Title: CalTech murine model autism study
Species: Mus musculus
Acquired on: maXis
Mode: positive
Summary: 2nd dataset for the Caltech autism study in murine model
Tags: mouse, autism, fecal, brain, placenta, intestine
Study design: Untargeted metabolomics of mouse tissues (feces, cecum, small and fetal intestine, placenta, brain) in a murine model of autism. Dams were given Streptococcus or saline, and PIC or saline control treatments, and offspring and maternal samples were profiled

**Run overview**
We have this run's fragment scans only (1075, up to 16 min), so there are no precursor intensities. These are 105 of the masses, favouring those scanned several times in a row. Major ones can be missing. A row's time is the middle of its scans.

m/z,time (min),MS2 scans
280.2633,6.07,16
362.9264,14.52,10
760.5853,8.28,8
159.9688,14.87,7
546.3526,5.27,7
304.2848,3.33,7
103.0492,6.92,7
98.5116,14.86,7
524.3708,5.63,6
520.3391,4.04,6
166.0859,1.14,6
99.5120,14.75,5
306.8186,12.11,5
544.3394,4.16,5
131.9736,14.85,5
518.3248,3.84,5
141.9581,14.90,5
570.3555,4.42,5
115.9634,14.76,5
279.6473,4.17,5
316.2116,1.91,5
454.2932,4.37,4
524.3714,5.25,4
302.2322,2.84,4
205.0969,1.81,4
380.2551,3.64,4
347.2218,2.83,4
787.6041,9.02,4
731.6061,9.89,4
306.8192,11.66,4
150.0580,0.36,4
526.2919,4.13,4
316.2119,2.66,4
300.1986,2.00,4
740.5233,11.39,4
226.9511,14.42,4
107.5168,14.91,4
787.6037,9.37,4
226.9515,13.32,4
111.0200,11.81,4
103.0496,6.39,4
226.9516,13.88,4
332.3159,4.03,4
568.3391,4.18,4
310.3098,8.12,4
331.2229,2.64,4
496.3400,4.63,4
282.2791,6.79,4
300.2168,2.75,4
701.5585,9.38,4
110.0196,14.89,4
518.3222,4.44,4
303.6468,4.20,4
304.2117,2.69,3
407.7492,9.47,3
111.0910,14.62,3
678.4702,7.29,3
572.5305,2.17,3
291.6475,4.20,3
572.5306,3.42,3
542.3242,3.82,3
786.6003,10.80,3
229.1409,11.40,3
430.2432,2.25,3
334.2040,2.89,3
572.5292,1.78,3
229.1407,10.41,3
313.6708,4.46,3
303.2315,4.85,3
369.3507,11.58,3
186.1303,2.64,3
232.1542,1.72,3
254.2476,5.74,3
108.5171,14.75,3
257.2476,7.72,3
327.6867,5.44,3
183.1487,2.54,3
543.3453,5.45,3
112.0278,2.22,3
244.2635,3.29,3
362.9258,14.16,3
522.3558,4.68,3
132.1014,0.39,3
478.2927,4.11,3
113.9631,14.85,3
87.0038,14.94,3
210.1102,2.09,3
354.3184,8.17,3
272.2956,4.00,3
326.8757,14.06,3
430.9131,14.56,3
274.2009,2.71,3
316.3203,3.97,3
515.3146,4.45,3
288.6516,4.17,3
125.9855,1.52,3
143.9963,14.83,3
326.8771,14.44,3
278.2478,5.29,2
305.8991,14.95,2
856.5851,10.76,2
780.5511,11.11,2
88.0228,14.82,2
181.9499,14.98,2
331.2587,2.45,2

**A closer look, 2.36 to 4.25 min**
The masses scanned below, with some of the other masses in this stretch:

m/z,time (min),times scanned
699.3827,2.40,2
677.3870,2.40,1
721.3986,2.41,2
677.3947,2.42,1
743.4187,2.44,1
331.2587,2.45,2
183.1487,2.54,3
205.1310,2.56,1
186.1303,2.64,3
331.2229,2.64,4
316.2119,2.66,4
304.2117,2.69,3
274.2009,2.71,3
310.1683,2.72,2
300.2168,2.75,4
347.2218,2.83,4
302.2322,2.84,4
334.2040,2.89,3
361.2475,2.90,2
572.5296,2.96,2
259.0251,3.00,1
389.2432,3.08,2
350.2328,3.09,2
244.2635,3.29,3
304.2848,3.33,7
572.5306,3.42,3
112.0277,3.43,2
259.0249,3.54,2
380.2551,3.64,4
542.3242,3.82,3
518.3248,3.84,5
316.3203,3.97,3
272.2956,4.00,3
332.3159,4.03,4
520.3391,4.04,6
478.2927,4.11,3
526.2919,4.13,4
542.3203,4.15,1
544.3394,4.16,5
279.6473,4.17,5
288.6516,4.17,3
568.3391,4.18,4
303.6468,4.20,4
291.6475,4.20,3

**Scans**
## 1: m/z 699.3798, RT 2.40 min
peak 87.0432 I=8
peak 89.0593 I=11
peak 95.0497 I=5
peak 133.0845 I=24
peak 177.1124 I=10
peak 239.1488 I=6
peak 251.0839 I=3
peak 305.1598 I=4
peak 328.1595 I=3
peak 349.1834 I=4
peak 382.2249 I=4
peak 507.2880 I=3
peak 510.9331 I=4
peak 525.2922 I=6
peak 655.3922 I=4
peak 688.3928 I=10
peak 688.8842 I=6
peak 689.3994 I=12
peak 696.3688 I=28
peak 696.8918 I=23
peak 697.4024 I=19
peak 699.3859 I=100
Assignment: Precursor loses CO2 to 655.3922. No confident formula. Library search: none.

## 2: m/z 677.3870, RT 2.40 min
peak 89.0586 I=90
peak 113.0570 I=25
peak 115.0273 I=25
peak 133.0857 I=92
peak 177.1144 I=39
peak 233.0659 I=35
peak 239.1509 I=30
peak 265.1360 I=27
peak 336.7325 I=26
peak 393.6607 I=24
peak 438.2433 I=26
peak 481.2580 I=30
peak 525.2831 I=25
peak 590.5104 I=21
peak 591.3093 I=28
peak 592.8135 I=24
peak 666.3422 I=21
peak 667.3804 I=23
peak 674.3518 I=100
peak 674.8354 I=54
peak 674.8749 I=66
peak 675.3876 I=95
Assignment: No confident formula. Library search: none.

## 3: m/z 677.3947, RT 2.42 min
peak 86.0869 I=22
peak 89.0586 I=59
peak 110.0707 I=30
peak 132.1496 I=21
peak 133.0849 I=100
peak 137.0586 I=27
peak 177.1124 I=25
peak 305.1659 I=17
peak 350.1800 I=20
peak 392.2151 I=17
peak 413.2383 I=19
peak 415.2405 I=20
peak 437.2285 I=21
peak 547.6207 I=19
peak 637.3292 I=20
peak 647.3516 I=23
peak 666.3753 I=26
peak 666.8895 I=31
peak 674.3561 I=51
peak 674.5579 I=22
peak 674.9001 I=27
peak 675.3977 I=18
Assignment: No confident formula. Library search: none.

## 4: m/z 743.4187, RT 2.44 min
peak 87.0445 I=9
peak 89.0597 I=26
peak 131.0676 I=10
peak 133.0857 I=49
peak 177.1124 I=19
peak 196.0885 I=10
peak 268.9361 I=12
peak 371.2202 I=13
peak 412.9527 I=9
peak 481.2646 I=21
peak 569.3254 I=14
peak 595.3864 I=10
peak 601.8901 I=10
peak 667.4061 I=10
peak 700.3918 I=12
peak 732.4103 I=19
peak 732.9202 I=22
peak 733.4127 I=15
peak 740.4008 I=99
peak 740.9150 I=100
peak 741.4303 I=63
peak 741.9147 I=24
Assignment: No confident formula. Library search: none.

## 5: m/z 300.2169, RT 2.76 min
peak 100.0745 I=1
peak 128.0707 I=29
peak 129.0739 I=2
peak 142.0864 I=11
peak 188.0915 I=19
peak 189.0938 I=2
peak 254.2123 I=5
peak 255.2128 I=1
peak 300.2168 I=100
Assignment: Assigned product ions: 254.2123 C15H28NO2+, 188.0915 C8H14NO4+, 142.0864 C7H12NO2+, 128.0707 C6H10NO2+, 100.0745 C5H10NO+. Ion C16H30NO4+, likely [M+H]+ of C16H29NO4; structure open. Confidence 0.99.
Possible structures for C16H29NO4 [M+H]+ (probability): 0.22 4-(2-ethylhexoxy)-4-oxo-2-pyrrolidin-1-ylbutanoic acid, CCCCC(CC)COC(=O)CC(C(=O)O)N1CCCC1; 0.08 CCCCC(CC)COC(=O)CCN1CCCC1C(=O)O (in silico); 0.70 other

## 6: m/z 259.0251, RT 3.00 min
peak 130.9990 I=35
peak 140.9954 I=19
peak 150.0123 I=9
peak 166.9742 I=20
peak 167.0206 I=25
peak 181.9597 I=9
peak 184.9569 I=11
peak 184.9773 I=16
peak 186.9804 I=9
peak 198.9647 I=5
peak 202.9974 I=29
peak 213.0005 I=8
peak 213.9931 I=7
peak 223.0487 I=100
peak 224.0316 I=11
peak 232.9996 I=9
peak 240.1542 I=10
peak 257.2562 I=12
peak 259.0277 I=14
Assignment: Likely iron adduct ion: FeC9H15O5+. This scan alone may not settle the call. Confidence 0.77.

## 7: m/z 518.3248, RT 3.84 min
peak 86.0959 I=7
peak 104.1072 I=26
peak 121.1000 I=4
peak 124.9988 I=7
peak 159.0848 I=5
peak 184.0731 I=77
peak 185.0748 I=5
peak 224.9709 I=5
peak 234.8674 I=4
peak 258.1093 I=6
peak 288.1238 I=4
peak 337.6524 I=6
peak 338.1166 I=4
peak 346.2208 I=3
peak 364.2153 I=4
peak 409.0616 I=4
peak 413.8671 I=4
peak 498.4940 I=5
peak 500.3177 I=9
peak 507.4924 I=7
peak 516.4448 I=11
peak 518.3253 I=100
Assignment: Fragment formulas: 184.0731 C5H15NO4P+, 124.9988 C2H6O4P+, 104.1072 C5H14NO+. LPC 18:3, C26H48NO7P, [M+H]+; lysophosphatidylcholine by its class-specific fragments.

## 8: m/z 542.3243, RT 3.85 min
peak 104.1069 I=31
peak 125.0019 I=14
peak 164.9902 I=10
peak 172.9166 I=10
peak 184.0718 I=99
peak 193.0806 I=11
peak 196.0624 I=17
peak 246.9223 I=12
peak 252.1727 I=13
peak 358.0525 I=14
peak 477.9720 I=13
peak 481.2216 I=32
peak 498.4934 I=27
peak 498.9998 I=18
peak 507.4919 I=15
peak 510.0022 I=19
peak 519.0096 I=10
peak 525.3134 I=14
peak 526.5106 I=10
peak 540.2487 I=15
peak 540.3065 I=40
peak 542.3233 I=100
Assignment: Fragments: 184.0718 C5H15NO4P+, 104.1069 C5H14NO+. Fragments are those of a lysophosphatidylcholine. Mass fits LPC 20:5, C28H48NO7P, as [M+H]+. The chain is known only by its carbons and double bonds.

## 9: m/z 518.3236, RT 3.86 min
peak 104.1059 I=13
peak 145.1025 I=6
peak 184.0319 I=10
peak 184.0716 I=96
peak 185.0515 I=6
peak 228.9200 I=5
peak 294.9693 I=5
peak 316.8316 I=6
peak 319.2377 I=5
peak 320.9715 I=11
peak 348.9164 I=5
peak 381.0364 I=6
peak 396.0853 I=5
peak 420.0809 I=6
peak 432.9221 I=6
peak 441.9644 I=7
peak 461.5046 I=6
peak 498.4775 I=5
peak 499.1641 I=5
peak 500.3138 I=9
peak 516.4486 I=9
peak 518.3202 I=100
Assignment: Level 3: LPC 18:3 | C26H48NO7P | [M+H]+.

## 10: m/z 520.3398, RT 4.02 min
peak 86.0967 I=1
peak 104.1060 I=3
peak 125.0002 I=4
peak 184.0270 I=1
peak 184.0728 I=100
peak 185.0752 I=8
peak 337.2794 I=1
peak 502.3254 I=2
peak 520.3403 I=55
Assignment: Peaks explained: 184.0728 C5H15NO4P+, 125.0002 C2H6O4P+. Level 3: LPC 18:2 | C26H50NO7P | [M+H]+.

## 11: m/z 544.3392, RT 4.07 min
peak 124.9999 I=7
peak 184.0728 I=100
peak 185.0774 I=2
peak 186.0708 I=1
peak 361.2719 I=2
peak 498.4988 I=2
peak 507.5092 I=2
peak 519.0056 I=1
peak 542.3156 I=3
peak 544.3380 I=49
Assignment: Ion C28H51NO7P+, likely [M+H]+ of C28H50NO7P; structure open. Confidence 0.96.

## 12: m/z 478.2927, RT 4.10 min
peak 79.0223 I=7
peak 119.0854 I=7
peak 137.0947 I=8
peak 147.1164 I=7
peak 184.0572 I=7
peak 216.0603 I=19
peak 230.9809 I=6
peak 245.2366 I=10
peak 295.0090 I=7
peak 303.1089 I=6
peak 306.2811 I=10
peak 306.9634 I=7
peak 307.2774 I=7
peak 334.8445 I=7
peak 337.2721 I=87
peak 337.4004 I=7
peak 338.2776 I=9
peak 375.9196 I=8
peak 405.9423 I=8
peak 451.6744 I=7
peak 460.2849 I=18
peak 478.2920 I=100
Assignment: Fragment formulas: 460.2849 C23H43NO6P+, 337.2721 C21H37O3+, 147.1164 C11H15+, 137.0947 C9H13O+, 119.0854 C9H11+. Lipid: LPE 18:2 (C23H44NO7P, [M+H]+).

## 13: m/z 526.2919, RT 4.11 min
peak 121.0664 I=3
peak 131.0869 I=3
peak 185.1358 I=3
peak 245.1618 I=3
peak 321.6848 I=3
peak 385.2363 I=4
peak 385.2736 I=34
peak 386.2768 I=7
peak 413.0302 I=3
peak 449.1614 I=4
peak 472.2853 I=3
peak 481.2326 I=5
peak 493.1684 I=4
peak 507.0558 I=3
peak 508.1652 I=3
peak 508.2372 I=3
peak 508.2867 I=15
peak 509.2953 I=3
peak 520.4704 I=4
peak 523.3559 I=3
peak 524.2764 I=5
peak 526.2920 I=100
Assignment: Lipid: LPE 22:6 (C27H44NO7P, [M+H]+). Double-bond position and branching are not determined.

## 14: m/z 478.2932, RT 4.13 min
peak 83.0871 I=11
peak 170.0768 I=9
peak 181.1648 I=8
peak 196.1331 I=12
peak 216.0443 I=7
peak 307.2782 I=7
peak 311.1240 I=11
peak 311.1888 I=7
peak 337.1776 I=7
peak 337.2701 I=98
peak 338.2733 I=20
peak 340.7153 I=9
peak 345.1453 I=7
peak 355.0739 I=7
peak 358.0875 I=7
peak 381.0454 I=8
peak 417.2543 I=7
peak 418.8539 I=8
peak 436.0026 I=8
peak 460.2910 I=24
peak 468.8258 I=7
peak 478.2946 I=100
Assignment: Peaks explained: 311.1240 C12H24O7P+, 196.1331 C11H18NO2+. [M+H]+ of LPE 18:2, C23H44NO7P (rule-based lipid annotation). The chain is known only by its carbons and double bonds.

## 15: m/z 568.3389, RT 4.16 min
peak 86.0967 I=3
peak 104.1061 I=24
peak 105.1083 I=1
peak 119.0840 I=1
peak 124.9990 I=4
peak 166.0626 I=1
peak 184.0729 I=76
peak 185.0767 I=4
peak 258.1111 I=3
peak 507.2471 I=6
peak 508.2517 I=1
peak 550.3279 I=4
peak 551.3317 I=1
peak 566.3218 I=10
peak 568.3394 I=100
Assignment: Fragment formulas: 550.3279 C30H49NO6P+, 184.0729 C5H15NO4P+, 124.9990 C2H6O4P+, 104.1061 C5H14NO+. Lipid: LPC 22:6 (C30H50NO7P, [M+H]+).

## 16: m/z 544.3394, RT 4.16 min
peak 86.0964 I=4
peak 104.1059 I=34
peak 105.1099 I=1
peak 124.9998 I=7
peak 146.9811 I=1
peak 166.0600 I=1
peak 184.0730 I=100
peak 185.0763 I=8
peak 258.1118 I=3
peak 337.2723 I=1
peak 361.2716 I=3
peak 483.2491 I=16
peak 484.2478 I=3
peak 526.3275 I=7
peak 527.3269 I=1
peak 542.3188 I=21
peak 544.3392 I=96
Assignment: Fragments: 184.0730 C5H15NO4P+, 104.1059 C5H14NO+. lysophosphatidylcholine; LPC 20:4; C28H50NO7P; [M+H]+. The chain is known only by its carbons and double bonds.

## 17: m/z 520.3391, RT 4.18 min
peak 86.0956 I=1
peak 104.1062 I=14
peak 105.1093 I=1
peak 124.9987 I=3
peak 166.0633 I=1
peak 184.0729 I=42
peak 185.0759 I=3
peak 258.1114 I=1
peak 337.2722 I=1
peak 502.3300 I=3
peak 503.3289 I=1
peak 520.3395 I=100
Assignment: Peaks explained: 502.3300 C26H49NO6P+, 184.0729 C5H15NO4P+, 124.9987 C2H6O4P+, 104.1062 C5H14NO+. LPC 18:2, C26H50NO7P, [M+H]+; lysophosphatidylcholine by its class-specific fragments.

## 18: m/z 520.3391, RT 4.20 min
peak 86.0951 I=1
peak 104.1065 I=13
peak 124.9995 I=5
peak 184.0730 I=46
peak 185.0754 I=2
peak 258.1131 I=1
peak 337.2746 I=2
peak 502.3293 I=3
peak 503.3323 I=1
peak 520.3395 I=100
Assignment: Fragments: 502.3293 C26H49NO6P+, 337.2746 C21H37O3+, 184.0730 C5H15NO4P+, 124.9995 C2H6O4P+, 104.1065 C5H14NO+. Fragments are those of a lysophosphatidylcholine. Mass fits LPC 18:2, C26H50NO7P, as [M+H]+.

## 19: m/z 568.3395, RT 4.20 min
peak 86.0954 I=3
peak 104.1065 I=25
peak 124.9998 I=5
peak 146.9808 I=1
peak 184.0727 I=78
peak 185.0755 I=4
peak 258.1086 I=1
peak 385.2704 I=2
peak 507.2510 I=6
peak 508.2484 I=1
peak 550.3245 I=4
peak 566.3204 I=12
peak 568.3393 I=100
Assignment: Fragment formulas: 184.0727 C5H15NO4P+, 124.9998 C2H6O4P+, 104.1065 C5H14NO+. Lipid: LPC 22:6 (C30H50NO7P, [M+H]+).

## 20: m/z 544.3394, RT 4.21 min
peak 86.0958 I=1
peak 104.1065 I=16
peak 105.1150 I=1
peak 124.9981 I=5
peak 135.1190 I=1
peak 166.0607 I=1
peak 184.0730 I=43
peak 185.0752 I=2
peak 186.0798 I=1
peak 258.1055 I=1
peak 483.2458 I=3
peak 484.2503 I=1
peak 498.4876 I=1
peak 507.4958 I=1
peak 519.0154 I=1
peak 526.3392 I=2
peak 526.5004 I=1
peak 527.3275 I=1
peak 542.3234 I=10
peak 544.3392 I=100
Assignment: Fragments: 184.0730 C5H15NO4P+, 104.1065 C5H14NO+. Lipid: LPC 20:4 (C28H50NO7P, [M+H]+).

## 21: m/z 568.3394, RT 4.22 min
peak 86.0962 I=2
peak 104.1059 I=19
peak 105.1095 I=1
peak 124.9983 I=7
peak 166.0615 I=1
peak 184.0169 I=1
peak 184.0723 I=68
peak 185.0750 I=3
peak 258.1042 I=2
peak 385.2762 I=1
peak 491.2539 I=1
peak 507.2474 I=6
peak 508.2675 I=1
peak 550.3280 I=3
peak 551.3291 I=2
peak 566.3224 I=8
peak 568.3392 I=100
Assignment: Peaks explained: 184.0723 C5H15NO4P+, 104.1059 C5H14NO+. Fragments are those of a lysophosphatidylcholine. Mass fits LPC 22:6, C30H50NO7P, as [M+H]+.

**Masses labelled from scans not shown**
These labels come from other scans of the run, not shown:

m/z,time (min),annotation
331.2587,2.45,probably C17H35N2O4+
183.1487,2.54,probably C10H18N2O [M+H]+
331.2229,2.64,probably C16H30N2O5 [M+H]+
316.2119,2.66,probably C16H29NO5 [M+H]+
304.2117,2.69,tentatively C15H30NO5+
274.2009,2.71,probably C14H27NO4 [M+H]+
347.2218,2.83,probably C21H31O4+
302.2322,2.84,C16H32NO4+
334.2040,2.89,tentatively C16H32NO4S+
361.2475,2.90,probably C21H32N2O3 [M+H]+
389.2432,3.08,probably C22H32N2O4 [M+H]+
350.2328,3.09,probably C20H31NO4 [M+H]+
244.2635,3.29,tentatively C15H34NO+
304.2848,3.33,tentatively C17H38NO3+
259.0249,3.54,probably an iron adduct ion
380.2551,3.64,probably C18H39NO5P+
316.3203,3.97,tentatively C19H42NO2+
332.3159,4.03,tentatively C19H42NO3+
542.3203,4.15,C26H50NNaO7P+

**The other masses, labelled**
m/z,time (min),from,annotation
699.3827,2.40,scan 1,no label
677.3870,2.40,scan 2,no label
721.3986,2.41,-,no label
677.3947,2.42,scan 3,no label
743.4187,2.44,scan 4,no label
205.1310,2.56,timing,probably [M+Na]+ of the molecule that gives 183.1487 (C10H18N2O)
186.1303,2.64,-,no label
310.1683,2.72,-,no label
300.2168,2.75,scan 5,probably C16H29NO4 [M+H]+
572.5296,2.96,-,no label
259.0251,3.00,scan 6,probably an iron adduct ion
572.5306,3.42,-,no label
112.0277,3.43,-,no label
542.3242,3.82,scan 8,"LPC 20:5, C28H48NO7P [M+H]+"
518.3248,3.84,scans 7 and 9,"LPC 18:3, C26H48NO7P [M+H]+"
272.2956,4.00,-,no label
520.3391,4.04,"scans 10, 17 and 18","LPC 18:2, C26H50NO7P [M+H]+"
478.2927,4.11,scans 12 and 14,"LPE 18:2, C23H44NO7P [M+H]+"
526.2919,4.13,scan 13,"LPE 22:6, C27H44NO7P [M+H]+"
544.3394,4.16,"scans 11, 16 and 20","LPC 20:4, C28H50NO7P [M+H]+"
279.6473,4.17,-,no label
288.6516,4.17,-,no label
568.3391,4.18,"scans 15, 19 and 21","LPC 22:6, C30H50NO7P [M+H]+"
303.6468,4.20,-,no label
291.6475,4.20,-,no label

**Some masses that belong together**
- At 2.54 min, 2 masses probably come from one molecule, C10H18N2O: 183.1487 [M+H]+ and 205.1310 [M+Na]+.